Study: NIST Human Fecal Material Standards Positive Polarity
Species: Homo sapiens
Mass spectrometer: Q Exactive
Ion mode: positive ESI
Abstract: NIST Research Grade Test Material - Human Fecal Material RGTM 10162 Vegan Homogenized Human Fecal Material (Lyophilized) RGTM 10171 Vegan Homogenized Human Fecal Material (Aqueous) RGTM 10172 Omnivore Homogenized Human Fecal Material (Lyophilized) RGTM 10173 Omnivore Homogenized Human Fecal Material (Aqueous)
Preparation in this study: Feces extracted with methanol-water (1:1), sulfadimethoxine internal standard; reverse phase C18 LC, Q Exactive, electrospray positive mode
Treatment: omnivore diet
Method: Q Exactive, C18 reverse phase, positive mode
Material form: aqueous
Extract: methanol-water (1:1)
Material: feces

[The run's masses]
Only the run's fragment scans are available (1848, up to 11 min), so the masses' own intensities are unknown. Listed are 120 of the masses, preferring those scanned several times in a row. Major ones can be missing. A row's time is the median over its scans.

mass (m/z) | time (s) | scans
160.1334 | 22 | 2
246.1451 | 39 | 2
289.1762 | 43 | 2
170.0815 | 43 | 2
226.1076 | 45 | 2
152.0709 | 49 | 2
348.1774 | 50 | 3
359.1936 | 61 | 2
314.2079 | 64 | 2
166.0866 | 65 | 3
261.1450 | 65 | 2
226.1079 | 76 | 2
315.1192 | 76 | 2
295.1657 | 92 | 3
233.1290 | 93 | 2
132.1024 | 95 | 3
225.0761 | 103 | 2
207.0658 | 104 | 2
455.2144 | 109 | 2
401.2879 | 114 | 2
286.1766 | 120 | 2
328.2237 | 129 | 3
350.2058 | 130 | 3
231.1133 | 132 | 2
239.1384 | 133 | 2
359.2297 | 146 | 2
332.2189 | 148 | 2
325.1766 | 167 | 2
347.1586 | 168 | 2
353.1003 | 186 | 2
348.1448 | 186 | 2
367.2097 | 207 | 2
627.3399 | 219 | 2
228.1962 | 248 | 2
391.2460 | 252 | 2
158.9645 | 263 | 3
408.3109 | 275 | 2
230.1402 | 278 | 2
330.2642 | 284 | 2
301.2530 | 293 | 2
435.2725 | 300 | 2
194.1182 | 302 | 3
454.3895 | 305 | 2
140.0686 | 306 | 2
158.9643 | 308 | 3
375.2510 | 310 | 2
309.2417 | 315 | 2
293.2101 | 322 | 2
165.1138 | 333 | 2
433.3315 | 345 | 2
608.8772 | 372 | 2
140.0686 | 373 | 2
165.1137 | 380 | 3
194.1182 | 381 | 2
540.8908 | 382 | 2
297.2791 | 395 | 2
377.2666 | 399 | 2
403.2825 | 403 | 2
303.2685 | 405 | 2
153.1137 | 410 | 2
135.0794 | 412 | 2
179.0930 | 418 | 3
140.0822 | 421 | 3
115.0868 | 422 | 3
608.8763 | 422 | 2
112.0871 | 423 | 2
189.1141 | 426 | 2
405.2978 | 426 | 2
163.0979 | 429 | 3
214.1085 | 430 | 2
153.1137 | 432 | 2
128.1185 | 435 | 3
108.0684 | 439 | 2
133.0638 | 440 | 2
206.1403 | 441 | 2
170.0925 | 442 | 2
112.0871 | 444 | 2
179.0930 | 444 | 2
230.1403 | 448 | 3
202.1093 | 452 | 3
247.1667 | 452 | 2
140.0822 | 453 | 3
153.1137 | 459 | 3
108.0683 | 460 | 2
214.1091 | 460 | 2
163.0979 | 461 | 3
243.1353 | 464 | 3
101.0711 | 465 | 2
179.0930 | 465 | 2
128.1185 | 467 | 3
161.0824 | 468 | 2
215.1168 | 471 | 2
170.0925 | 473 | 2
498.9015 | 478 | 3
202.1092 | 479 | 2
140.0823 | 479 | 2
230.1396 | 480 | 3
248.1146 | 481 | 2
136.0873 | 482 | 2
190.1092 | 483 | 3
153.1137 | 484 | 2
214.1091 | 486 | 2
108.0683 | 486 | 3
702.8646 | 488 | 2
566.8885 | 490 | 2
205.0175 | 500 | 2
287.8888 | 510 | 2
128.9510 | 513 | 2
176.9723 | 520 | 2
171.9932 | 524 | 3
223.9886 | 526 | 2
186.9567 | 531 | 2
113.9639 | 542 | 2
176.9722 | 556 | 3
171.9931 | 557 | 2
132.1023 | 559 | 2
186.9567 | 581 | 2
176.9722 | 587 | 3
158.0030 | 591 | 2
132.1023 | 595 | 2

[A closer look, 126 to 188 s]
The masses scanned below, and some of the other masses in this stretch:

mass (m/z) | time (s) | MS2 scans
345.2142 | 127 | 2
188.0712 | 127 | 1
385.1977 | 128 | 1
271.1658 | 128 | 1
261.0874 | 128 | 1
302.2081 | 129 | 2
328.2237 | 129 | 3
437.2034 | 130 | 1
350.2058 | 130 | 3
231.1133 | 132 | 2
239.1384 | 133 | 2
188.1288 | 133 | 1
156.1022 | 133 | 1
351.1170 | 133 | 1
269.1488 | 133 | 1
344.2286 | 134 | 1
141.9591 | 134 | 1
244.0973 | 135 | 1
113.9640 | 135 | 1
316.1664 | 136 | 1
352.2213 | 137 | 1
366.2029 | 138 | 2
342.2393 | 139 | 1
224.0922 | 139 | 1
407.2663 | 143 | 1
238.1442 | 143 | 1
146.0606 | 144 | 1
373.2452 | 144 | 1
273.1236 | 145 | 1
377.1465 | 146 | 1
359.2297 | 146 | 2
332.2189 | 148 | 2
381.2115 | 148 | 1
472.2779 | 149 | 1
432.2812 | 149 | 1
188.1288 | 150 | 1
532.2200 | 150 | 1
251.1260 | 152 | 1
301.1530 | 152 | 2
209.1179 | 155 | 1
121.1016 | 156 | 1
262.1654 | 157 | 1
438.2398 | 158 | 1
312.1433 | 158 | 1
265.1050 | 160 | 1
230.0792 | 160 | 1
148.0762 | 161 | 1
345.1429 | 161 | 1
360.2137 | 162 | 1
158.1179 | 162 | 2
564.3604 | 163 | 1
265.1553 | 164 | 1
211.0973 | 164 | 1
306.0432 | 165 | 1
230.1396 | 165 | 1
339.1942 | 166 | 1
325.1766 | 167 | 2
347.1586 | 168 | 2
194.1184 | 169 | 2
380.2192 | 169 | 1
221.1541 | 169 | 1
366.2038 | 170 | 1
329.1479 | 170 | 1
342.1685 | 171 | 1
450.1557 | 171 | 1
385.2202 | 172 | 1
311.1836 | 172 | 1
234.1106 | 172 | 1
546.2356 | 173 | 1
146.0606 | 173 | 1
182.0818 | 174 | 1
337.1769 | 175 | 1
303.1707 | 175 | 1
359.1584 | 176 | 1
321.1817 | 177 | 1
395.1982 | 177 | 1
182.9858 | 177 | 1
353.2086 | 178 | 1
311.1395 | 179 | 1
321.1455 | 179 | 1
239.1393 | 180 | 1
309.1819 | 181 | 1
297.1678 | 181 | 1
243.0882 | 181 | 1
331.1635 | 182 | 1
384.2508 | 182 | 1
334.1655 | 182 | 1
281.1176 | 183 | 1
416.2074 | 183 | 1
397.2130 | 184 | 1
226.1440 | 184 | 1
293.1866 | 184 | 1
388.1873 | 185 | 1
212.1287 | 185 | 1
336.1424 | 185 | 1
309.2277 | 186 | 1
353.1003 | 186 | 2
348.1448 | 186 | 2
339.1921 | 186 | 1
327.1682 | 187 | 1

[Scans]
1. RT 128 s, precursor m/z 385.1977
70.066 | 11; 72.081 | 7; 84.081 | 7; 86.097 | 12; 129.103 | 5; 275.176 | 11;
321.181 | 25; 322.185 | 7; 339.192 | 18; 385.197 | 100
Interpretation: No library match. Formula candidates: C18H29N2O7+ 0.86. The first would be C18H28N2O7 as [M+H]+. Assuming C18H29N2O7+: peaks explained: 339.192 C17H27N2O5+, 321.181 C17H25N2O4+, 275.176 C16H23N2O2+, 129.103 C6H13N2O+, 86.097 C5H12N+, 84.081 C5H10N+, 72.081 C4H10N+, 70.066 C4H8N+. Losses from the precursor: CH2O2 to 339.192, CH2O2 + H2O to 321.181.

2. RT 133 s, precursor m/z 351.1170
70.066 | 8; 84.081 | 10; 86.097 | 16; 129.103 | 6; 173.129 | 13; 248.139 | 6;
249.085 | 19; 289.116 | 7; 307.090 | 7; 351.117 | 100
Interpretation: Ion C14H20N2NaO7+, likely [M+Na]+ of C14H20N2O7; structure open. Estimated probability 0.71.
Peak formulas, by exact mass: 351.117 C14H20N2NaO7+ precursor; 307.090 C12H16N2NaO6+; 289.116 C13H18N2NaO4+; 249.085 C10H14N2NaO4+; 173.129 C8H17N2O2+; 129.103 C6H13N2O+; 86.097 C5H12N+; 84.081 C5H10N+; 70.066 C4H8N+
Possible structures for C14H20N2O7 [M+Na]+ (probability): 46% COC1=C(NC(C(=O)O)C(C)O)CC(CO)=CC1=NCC(=O)O; 15% CC=C(NC1=C(OC)C(=NCC(=O)O)CC(O)(CO)C1)C(=O)O; 39% other

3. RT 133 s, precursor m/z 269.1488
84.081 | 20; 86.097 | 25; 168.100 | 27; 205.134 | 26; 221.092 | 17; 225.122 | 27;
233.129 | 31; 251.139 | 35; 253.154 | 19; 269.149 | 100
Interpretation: Ion formula probably C13H21N2O4+. A better scan would help confirm this. Estimated probability 0.82.
Peak formulas, by exact mass: 269.149 C13H21N2O4+ precursor; 251.139 C13H19N2O3+; 233.129 C13H17N2O2+; 221.092 C11H13N2O3+; 205.134 C12H17N2O+; 86.097 C5H12N+; 84.081 C5H10N+
Possible structures for C13H20N2O4 [M+H]+ (probability): 17% Cc1ncc(CO)c(CNC(C(=O)O)C(C)C)c1O; 83% other

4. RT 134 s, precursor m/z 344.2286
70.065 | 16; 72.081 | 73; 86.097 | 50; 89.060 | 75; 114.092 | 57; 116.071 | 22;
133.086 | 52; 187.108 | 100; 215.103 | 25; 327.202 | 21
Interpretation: Ion formula C14H34NO8+; adduct and structure open. Estimated probability 0.96. Class: Organooxygen compounds. A better scan would help confirm this.
Peak formulas, by exact mass: 327.202 C14H31O8+; 133.086 C6H13O3+; 89.060 C4H9O2+

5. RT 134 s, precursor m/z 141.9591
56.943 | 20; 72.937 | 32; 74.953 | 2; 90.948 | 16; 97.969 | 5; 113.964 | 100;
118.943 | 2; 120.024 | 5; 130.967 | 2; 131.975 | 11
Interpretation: Reads as inorganic or metal-containing ion. Estimated probability 0.80.

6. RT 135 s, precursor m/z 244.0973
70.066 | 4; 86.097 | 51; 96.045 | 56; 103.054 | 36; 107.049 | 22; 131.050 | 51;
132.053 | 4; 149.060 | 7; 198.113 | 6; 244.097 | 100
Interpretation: Ion formula probably C14H14NO3+. Estimated probability 0.86.
Peak formulas, by exact mass: 244.097 C14H14NO3+ precursor; 149.060 C9H9O2+; 131.050 C9H7O+; 107.049 C7H7O+; 103.054 C8H7+; 96.045 C5H6NO+; 70.066 C4H8N+

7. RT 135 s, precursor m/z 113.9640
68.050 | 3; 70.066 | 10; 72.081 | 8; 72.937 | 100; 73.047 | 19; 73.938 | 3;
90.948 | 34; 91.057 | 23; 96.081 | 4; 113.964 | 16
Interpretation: Reads as iron adduct ion (FeC2H4NO+). Estimated probability 0.97.

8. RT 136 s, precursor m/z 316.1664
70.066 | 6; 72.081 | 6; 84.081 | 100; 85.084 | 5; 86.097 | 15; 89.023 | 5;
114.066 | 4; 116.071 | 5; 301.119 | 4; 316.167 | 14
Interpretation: Ion formula probably C17H22N3O3+. Another ion of the same compound would help confirm this. Estimated probability 0.81.
Peak formulas, by exact mass: 316.167 C17H22N3O3+ precursor; 116.071 C5H10NO2+; 114.066 C4H8N3O+; 89.023 C3H5O3+; 86.097 C5H12N+; 84.081 C5H10N+; 72.081 C4H10N+; 70.066 C4H8N+

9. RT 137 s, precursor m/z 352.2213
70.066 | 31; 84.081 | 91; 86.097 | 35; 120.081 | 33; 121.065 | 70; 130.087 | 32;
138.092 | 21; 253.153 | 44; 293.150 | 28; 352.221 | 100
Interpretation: Ion C16H31N3NaO4+, likely [M+Na]+ of C16H31N3O4; structure open. A better scan would help confirm this. Estimated probability 0.77.
Peak formulas, by exact mass: 352.221 C16H31N3NaO4+ precursor; 253.153 C11H22N2NaO3+; 138.092 C8H12NO+; 130.087 C6H12NO2+; 121.065 C8H9O+; 120.081 C8H10N+; 86.097 C5H12N+; 84.081 C5H10N+; 70.066 C4H8N+

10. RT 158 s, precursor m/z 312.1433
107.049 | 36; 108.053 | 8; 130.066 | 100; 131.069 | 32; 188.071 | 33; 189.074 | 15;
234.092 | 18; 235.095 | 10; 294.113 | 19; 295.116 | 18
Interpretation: Ion C18H19N2O3+, likely [M+H]+ of C18H18N2O3; structure open. What was isolated is the M+1 isotope of that ion. Estimated probability 0.74.

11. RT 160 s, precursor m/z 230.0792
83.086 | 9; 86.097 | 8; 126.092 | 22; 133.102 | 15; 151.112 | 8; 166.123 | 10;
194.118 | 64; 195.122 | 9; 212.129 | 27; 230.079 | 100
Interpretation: Ion formula C11H13NNaO3+; adduct and structure open. Another ion of the same compound would help confirm this.

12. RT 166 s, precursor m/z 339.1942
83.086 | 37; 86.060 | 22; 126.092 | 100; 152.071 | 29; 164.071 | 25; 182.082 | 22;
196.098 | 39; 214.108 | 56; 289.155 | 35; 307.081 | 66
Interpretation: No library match. No formula scored well. Low-mass fragments fit 126.092 C7H12NO+, 86.060 C4H8NO+, 83.086 C6H11+.

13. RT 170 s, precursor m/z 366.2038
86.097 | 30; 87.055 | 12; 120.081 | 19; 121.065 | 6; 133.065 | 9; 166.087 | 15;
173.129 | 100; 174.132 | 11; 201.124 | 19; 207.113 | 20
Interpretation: Tentatively Ser-Leu-Phe, CC(C)CC(NC(=O)C(N)CO)C(=O)NC(Cc1ccccc1)C(=O)O or a related isomer (C18H27N3O5, [M+H]+). Estimated probability 0.52. Class: Polypeptides.
Peak formulas, by exact mass: 207.113 C11H15N2O2+; 201.124 C9H17N2O3+; 173.129 C8H17N2O2+; 166.087 C9H12NO2+; 133.065 C9H9O+; 121.065 C8H9O+; 120.081 C8H10N+; 87.055 C3H7N2O+; 86.097 C5H12N+
Possible structures for C18H27N3O5 [M+H]+ (probability): 26% Ser-Leu-Phe, CC(C)CC(NC(=O)C(N)CO)C(=O)NC(Cc1ccccc1)C(=O)O; 7% Ser-Ile-Phe, CCC(C)C(NC(=O)C(N)CO)C(=O)NC(Cc1ccccc1)C(=O)O; 67% other

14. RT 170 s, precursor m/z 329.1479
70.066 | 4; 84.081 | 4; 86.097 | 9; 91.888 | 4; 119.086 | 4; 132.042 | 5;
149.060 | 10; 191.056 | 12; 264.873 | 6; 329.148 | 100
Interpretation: Ion formula probably C16H22N2NaO4+. Estimated probability 0.53.
Peak formulas, by exact mass: 329.148 C16H22N2NaO4+ precursor; 191.056 C8H10NNaO3+•; 149.060 C9H9O2+; 132.042 C6H7NNaO+; 119.086 C9H11+; 86.097 C5H12N+; 84.081 C5H10N+; 70.066 C4H8N+

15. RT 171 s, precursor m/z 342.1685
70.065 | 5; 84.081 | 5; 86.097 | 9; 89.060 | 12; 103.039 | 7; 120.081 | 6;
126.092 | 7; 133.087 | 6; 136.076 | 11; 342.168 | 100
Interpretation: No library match. Formula candidates: C13H29NO7P+ 0.82. The first would be C13H28NO7P as [M+H]+. Assuming C13H29NO7P+: assigned product ions: 136.076 C8H10NO+, 133.087 C6H13O3+, 126.092 C7H12NO+, 120.081 C8H10N+, 103.039 C4H7O3+, 89.060 C4H9O2+, 86.097 C5H12N+, 84.081 C5H10N+, 70.065 C4H8N+.

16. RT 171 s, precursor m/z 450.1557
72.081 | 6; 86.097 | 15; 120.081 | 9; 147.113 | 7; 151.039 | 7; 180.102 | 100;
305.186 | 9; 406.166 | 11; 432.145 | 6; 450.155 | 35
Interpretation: Ion C25H24NO7+, likely [M+H]+ of C25H23NO7; structure open. Estimated probability 0.77.
Peak formulas, by exact mass: 450.155 C25H24NO7+ precursor; 432.145 C25H22NO6+; 406.166 C24H24NO5+; 180.102 C10H14NO2+; 151.039 C8H7O3+; 120.081 C8H10N+; 86.097 C5H12N+; 72.081 C4H10N+

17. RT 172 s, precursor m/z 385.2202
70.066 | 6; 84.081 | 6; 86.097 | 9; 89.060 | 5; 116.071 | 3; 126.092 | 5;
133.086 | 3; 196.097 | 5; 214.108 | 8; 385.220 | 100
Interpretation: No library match. No formula scored well. Low-mass fragments fit 126.092 C7H12NO+, 116.071 C5H10NO2+, 89.060 C4H9O2+, 86.097 C5H12N+, 84.081 C5H10N+, 70.066 C4H8N+. Commonly read as 89.060 (polyethylene glycol unit), 86.097 (leucine or isoleucine immonium), 84.081 (lysine or pipecolate immonium), though other structures fit.

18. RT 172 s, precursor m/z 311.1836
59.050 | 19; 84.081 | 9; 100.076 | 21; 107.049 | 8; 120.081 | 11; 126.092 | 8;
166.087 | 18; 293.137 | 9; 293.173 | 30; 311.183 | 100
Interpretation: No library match. No formula scored well. Losses from the precursor: H2O to 293.173. Low-mass fragments fit 126.092 C7H12NO+, 120.081 C8H10N+, 107.049 C7H7O+, 100.076 C5H10NO+, 84.081 C5H10N+, 59.050 C3H7O+. Commonly read as 120.081 (phenylalanine immonium), 84.081 (lysine or pipecolate immonium), though other structures fit.

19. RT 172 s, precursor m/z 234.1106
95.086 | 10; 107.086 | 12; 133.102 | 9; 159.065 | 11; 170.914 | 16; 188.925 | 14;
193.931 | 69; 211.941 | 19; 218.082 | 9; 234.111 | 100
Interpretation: Ion formula C11H17NNaO3+; adduct and structure open. Another ion of the same compound would help confirm this.

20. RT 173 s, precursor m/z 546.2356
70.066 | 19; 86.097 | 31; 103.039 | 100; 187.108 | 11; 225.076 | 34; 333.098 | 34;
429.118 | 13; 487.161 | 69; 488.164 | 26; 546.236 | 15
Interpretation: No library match. No formula scored well. Low-mass fragments fit 103.039 C4H7O3+, 86.097 C5H12N+, 70.066 C4H8N+. Commonly read as 86.097 (leucine or isoleucine immonium), 70.066 (proline immonium), though other structures fit.

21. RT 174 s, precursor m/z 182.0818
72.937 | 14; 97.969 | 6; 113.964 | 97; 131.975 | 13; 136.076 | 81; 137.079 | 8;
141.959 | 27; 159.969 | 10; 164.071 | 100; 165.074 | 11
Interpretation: Ion formula probably C9H12NO3+. Estimated probability 0.68.
Peak formulas, by exact mass: 164.071 C9H10NO2+; 136.076 C8H10NO+
Possible structures for C9H11NO3 [M+H]+ (probability): 12% Tyrosine, NC(Cc1ccc(O)cc1)C(=O)O; 88% other

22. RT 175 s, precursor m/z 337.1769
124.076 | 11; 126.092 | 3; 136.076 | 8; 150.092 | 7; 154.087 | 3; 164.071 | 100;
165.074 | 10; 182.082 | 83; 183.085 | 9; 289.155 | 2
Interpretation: Ion C17H25N2O5+, likely [M+H]+ of C17H24N2O5; structure open. A better scan would help confirm this. Estimated probability 0.72.
Peak formulas, by exact mass: 182.082 C9H12NO3+; 164.071 C9H10NO2+; 150.092 C9H12NO+; 136.076 C8H10NO+; 124.076 C7H10NO+

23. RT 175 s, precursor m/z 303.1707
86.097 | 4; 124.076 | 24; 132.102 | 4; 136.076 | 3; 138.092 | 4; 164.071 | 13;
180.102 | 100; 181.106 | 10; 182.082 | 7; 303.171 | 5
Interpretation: Ion formula probably C17H23N2O3+. Estimated probability 0.53.
Peak formulas, by exact mass: 303.171 C17H23N2O3+ precursor; 182.082 C9H12NO3+; 180.102 C10H14NO2+; 164.071 C9H10NO2+; 124.076 C7H10NO+

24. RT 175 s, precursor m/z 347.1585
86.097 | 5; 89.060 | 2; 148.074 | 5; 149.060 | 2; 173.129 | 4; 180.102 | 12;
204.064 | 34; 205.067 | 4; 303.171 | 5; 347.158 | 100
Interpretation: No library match. No formula scored well. Low-mass fragments fit 89.060 C4H9O2+, 86.097 C5H12N+.

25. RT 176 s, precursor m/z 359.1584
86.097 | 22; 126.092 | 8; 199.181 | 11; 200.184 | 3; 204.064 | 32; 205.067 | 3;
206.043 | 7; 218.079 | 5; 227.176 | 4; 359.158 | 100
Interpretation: Elutes with scan 22, and the two masses fit one molecule, C17H24N2O5, as [M+H]+ there and [M+Na]+ here. That would make the ion C17H24N2NaO5+.
Peak formulas, by exact mass: 359.158 C17H24N2NaO5+ precursor; 218.079 C10H13NNaO3+; 206.043 C8H9NNaO4+; 204.064 C9H11NNaO3+; 126.092 C7H12NO+; 86.097 C5H12N+

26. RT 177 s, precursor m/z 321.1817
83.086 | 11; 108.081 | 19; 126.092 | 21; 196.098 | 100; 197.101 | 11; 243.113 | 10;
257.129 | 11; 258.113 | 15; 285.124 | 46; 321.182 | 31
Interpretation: Ion formula probably C17H25N2O4+. A better scan would help confirm this. Estimated probability 0.78.
Peak formulas, by exact mass: 321.182 C17H25N2O4+ precursor; 258.113 C15H16NO3+; 257.129 C15H17N2O2+; 243.113 C14H15N2O2+; 196.098 C10H14NO3+; 126.092 C7H12NO+; 108.081 C7H10N+; 83.086 C6H11+

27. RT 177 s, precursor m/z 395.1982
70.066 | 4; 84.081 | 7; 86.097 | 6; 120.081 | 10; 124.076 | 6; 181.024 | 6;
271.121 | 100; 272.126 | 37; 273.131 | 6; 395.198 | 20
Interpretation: Ion formula probably C23H27N2O4+. Estimated probability 0.81.
Peak formulas, by exact mass: 395.198 C23H27N2O4+ precursor; 271.121 C16H17NO3+•; 181.024 C7H5N2O4+; 124.076 C7H10NO+; 120.081 C8H10N+; 86.097 C5H12N+; 84.081 C5H10N+

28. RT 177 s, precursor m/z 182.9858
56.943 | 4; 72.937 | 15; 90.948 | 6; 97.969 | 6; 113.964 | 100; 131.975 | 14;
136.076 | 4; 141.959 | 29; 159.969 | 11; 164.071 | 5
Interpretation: Reads as inorganic or metal-containing ion. Estimated probability 0.80.

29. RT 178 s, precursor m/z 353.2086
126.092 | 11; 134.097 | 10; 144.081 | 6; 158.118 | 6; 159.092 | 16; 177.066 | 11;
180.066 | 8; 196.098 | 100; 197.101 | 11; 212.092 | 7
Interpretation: Ion formula probably C18H29N2O5+. A better scan would help confirm this. Estimated probability 0.51.
Peak formulas, by exact mass: 212.092 C10H14NO4+; 196.098 C10H14NO3+; 180.066 C9H10NO3+; 177.066 C9H9N2O2+; 159.092 C10H11N2+; 158.118 C8H16NO2+; 144.081 C10H10N+; 134.097 C9H12N+; 126.092 C7H12NO+

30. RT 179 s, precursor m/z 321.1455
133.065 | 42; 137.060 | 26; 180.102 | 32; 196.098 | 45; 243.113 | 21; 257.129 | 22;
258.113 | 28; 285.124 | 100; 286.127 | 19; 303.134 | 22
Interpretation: Ion formula probably C16H21N2O5+. Estimated probability 0.81.
Peak formulas, by exact mass: 303.134 C16H19N2O4+; 285.124 C16H17N2O3+; 258.113 C15H16NO3+; 257.129 C15H17N2O2+; 243.113 C14H15N2O2+; 196.098 C10H14NO3+; 180.102 C10H14NO2+; 137.060 C8H9O2+; 133.065 C9H9O+

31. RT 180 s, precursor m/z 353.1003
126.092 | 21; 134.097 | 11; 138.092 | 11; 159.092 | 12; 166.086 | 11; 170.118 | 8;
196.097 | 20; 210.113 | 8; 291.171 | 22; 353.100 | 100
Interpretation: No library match. No formula scored well. Low-mass fragments fit 159.092 C10H11N2+, 138.092 C8H12NO+, 134.097 C9H12N+, 126.092 C7H12NO+. Commonly read as 159.092 (tryptophan immonium), though other structures fit.

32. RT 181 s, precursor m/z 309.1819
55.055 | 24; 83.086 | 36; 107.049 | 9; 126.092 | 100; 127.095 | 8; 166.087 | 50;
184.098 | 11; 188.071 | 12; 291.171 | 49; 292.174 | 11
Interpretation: Ion formula probably C16H25N2O4+. Another ion of the same compound would help confirm this. Estimated probability 0.68.
Peak formulas, by exact mass: 291.171 C16H23N2O3+; 184.098 C9H14NO3+; 166.087 C9H12NO2+; 126.092 C7H12NO+; 107.049 C7H7O+; 83.086 C6H11+; 55.055 C4H7+

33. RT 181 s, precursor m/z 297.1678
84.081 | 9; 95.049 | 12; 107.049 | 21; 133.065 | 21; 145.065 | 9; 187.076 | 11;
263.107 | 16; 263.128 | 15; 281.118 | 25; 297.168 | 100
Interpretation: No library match. No formula scored well. Low-mass fragments fit 95.049 C6H7O+, 84.081 C5H10N+. Commonly read as 84.081 (lysine or pipecolate immonium), though other structures fit.

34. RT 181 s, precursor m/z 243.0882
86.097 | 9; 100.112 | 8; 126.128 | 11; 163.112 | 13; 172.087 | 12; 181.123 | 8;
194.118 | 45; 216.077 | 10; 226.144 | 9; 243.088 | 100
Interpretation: Ion formula C12H11N4O2+; adduct and structure open. A better scan would help confirm this.

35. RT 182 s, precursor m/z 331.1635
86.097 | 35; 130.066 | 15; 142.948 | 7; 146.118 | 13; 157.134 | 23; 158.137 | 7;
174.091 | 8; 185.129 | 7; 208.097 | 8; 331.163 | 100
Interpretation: Ion formula probably C16H24N2NaO4+. A better scan would help confirm this. Estimated probability 0.75.
Peak formulas, by exact mass: 331.163 C16H24N2NaO4+ precursor; 208.097 C11H14NO3+; 185.129 C9H17N2O2+; 174.091 C11H12NO+; 157.134 C8H17N2O+; 146.118 C7H16NO2+; 130.066 C9H8N+; 86.097 C5H12N+

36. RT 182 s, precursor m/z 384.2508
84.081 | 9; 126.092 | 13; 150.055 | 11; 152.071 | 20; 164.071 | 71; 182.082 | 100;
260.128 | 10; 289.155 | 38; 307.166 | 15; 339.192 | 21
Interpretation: Ion formula probably C19H34N3O5+. Estimated probability 0.77.
Peak formulas, by exact mass: 339.192 C17H27N2O5+; 307.166 C16H23N2O4+; 289.155 C16H21N2O3+; 182.082 C9H12NO3+; 164.071 C9H10NO2+; 152.071 C8H10NO2+; 150.055 C8H8NO2+; 126.092 C7H12NO+; 84.081 C5H10N+

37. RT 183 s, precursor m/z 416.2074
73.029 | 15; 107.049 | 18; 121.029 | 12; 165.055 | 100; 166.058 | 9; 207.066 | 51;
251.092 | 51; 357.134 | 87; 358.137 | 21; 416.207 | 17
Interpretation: Ion formula probably C23H30NO6+. Estimated probability 0.55.
Peak formulas, by exact mass: 416.207 C23H30NO6+ precursor; 357.134 C20H21O6+; 251.092 C13H15O5+; 207.066 C11H11O4+; 165.055 C9H9O3+; 121.029 C7H5O2+; 107.049 C7H7O+; 73.029 C3H5O2+

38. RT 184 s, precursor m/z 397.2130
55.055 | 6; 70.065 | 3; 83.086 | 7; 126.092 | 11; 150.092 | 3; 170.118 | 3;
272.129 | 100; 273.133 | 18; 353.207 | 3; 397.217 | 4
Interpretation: Ion formula probably C23H29N2O4+. Estimated probability 0.67.
Peak formulas, by exact mass: 397.217 C23H29N2O4+ precursor; 272.129 C16H18NO3+; 126.092 C7H12NO+; 83.086 C6H11+; 55.055 C4H7+

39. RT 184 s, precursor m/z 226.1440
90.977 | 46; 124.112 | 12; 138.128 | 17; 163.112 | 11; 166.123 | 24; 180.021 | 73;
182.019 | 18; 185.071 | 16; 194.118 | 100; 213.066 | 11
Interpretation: Ion C12H20NO3+, likely [M+H]+ of C12H19NO3; structure open. Much of the strong signal is not assigned to this ion.

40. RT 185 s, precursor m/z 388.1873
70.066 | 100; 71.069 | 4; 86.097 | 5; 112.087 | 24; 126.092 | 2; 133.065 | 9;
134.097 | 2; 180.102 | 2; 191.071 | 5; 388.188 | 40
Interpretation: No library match. Formula candidates: C20H26N3O5+ 0.63. The first would be C20H25N3O5 as [M+H]+. Assuming C20H26N3O5+: fragments: 191.071 C11H11O3+, 133.065 C9H9O+, 112.087 C5H10N3+, 86.097 C5H12N+, 70.066 C4H8N+.

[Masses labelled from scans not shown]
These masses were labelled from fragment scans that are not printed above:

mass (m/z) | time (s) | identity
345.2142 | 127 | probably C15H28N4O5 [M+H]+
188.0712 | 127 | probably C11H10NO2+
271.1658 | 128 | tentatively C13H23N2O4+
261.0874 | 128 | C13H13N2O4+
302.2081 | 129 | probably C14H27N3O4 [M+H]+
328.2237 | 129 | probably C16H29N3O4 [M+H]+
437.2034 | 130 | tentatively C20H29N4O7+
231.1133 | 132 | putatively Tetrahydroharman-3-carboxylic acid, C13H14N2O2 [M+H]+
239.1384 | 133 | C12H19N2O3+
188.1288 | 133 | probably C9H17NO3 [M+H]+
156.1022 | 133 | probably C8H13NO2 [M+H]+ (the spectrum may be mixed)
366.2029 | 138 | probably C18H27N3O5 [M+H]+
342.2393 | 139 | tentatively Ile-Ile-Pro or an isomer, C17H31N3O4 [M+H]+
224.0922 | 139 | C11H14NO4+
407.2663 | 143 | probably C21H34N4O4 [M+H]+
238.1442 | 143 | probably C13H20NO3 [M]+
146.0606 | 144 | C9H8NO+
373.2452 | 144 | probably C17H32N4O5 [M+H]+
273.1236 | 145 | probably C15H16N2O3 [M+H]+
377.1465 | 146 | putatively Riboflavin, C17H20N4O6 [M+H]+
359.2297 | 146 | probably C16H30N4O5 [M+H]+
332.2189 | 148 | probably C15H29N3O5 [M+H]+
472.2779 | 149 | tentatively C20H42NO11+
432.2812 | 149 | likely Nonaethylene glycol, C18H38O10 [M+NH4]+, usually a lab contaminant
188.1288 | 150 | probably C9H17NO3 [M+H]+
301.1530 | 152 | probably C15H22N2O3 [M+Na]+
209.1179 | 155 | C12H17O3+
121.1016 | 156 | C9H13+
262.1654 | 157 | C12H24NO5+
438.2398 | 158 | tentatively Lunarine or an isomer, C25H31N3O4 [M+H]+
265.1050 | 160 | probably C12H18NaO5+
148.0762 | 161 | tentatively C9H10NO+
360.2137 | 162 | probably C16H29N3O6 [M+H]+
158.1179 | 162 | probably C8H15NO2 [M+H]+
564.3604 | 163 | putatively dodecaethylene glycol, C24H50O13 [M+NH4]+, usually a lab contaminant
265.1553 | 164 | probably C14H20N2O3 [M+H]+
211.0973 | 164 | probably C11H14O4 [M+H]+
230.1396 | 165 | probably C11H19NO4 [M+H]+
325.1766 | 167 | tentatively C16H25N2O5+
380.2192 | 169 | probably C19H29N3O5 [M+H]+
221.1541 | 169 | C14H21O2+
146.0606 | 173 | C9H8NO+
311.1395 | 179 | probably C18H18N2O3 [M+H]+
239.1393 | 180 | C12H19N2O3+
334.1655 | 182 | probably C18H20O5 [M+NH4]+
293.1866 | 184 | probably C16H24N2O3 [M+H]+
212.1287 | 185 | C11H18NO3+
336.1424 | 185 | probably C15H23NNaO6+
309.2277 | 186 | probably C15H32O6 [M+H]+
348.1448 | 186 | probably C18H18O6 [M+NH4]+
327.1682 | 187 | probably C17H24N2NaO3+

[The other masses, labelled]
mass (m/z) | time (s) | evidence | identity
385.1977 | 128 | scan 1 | no label
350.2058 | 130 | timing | probably [M+Na]+ of the molecule that gives 328.2237 (C16H29N3O4)
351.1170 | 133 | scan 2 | probably C14H20N2O7 [M+Na]+
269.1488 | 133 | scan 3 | tentatively C13H21N2O4+
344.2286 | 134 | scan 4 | probably C14H34NO8+
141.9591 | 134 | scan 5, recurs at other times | probably an inorganic or metal-containing ion (perhaps background, or a peak's tail)
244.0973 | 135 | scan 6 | tentatively C14H14NO3+
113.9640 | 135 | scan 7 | probably an iron adduct ion
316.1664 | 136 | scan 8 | tentatively C17H22N3O3+
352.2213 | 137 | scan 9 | probably C16H31N3O4 [M+Na]+
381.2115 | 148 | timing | probably [M+Na]+ of the molecule that gives 359.2297 (C16H30N4O5)
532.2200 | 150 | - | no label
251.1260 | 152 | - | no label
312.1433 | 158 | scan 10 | perhaps an isotope peak of C18H19N2O3+
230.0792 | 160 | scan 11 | probably C11H13NNaO3+
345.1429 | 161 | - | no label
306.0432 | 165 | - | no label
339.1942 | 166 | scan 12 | no label
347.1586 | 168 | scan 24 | no label
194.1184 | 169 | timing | probably [M+H-2H2O]+ of the molecule that gives 230.1396 (C11H19NO4)
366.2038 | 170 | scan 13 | tentatively Ser-Leu-Phe or an isomer, C18H27N3O5 [M+H]+
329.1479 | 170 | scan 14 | tentatively C16H22N2NaO4+
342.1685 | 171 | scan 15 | no label
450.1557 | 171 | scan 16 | probably C25H23NO7 [M+H]+
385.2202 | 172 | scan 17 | no label
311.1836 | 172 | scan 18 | no label
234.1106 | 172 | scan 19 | probably C11H17NNaO3+
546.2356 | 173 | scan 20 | no label
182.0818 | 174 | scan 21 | tentatively C9H12NO3+
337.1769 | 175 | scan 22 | probably C17H24N2O5 [M+H]+
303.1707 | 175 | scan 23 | tentatively C17H23N2O3+
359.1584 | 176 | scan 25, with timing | probably [M+Na]+ of the molecule that gives 337.1769 (C17H24N2O5)
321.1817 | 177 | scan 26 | tentatively C17H25N2O4+
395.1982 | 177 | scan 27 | tentatively C23H27N2O4+
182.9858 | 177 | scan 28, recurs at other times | probably an inorganic or metal-containing ion (perhaps background, or a peak's tail)
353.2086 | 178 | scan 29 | tentatively C18H29N2O5+
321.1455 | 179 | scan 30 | tentatively C16H21N2O5+
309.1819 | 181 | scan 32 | tentatively C16H25N2O4+
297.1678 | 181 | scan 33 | no label
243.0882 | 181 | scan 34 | probably C12H11N4O2+
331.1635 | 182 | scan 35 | tentatively C16H24N2NaO4+
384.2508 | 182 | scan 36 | tentatively C19H34N3O5+
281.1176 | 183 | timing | probably [M+H-2H2O]+ of the molecule that gives 334.1655 (C18H20O5)
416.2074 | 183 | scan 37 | tentatively C23H30NO6+
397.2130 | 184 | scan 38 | tentatively C23H29N2O4+
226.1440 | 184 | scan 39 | probably C12H19NO3 [M+H]+ (the spectrum may be mixed)
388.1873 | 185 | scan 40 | no label
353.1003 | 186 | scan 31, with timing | probably [M+Na]+ of the molecule that gives 348.1448 (C18H18O6)
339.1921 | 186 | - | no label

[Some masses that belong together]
- At 129 s, 2 masses probably come from one molecule, C16H29N3O4: 328.2237 [M+H]+ and 350.2058 [M+Na]+.
- At 146 s, 2 masses probably come from one molecule, C16H30N4O5: 359.2297 [M+H]+ and 381.2115 [M+Na]+.
- At 165 s, 2 masses probably come from one molecule, C11H19NO4: 230.1396 [M+H]+ and 194.1184 [M+H-2H2O]+.
- At 175 s, 2 masses probably come from one molecule, C17H24N2O5: 337.1769 [M+H]+ and 359.1584 [M+Na]+.
- At 182 s, 2 masses probably come from one molecule, C18H20O5: 334.1655 [M+NH4]+ and 281.1176 [M+H-2H2O]+.
- At 186 s, 2 masses probably come from one molecule, C18H18O6: 348.1448 [M+NH4]+ and 353.1003 [M+Na]+.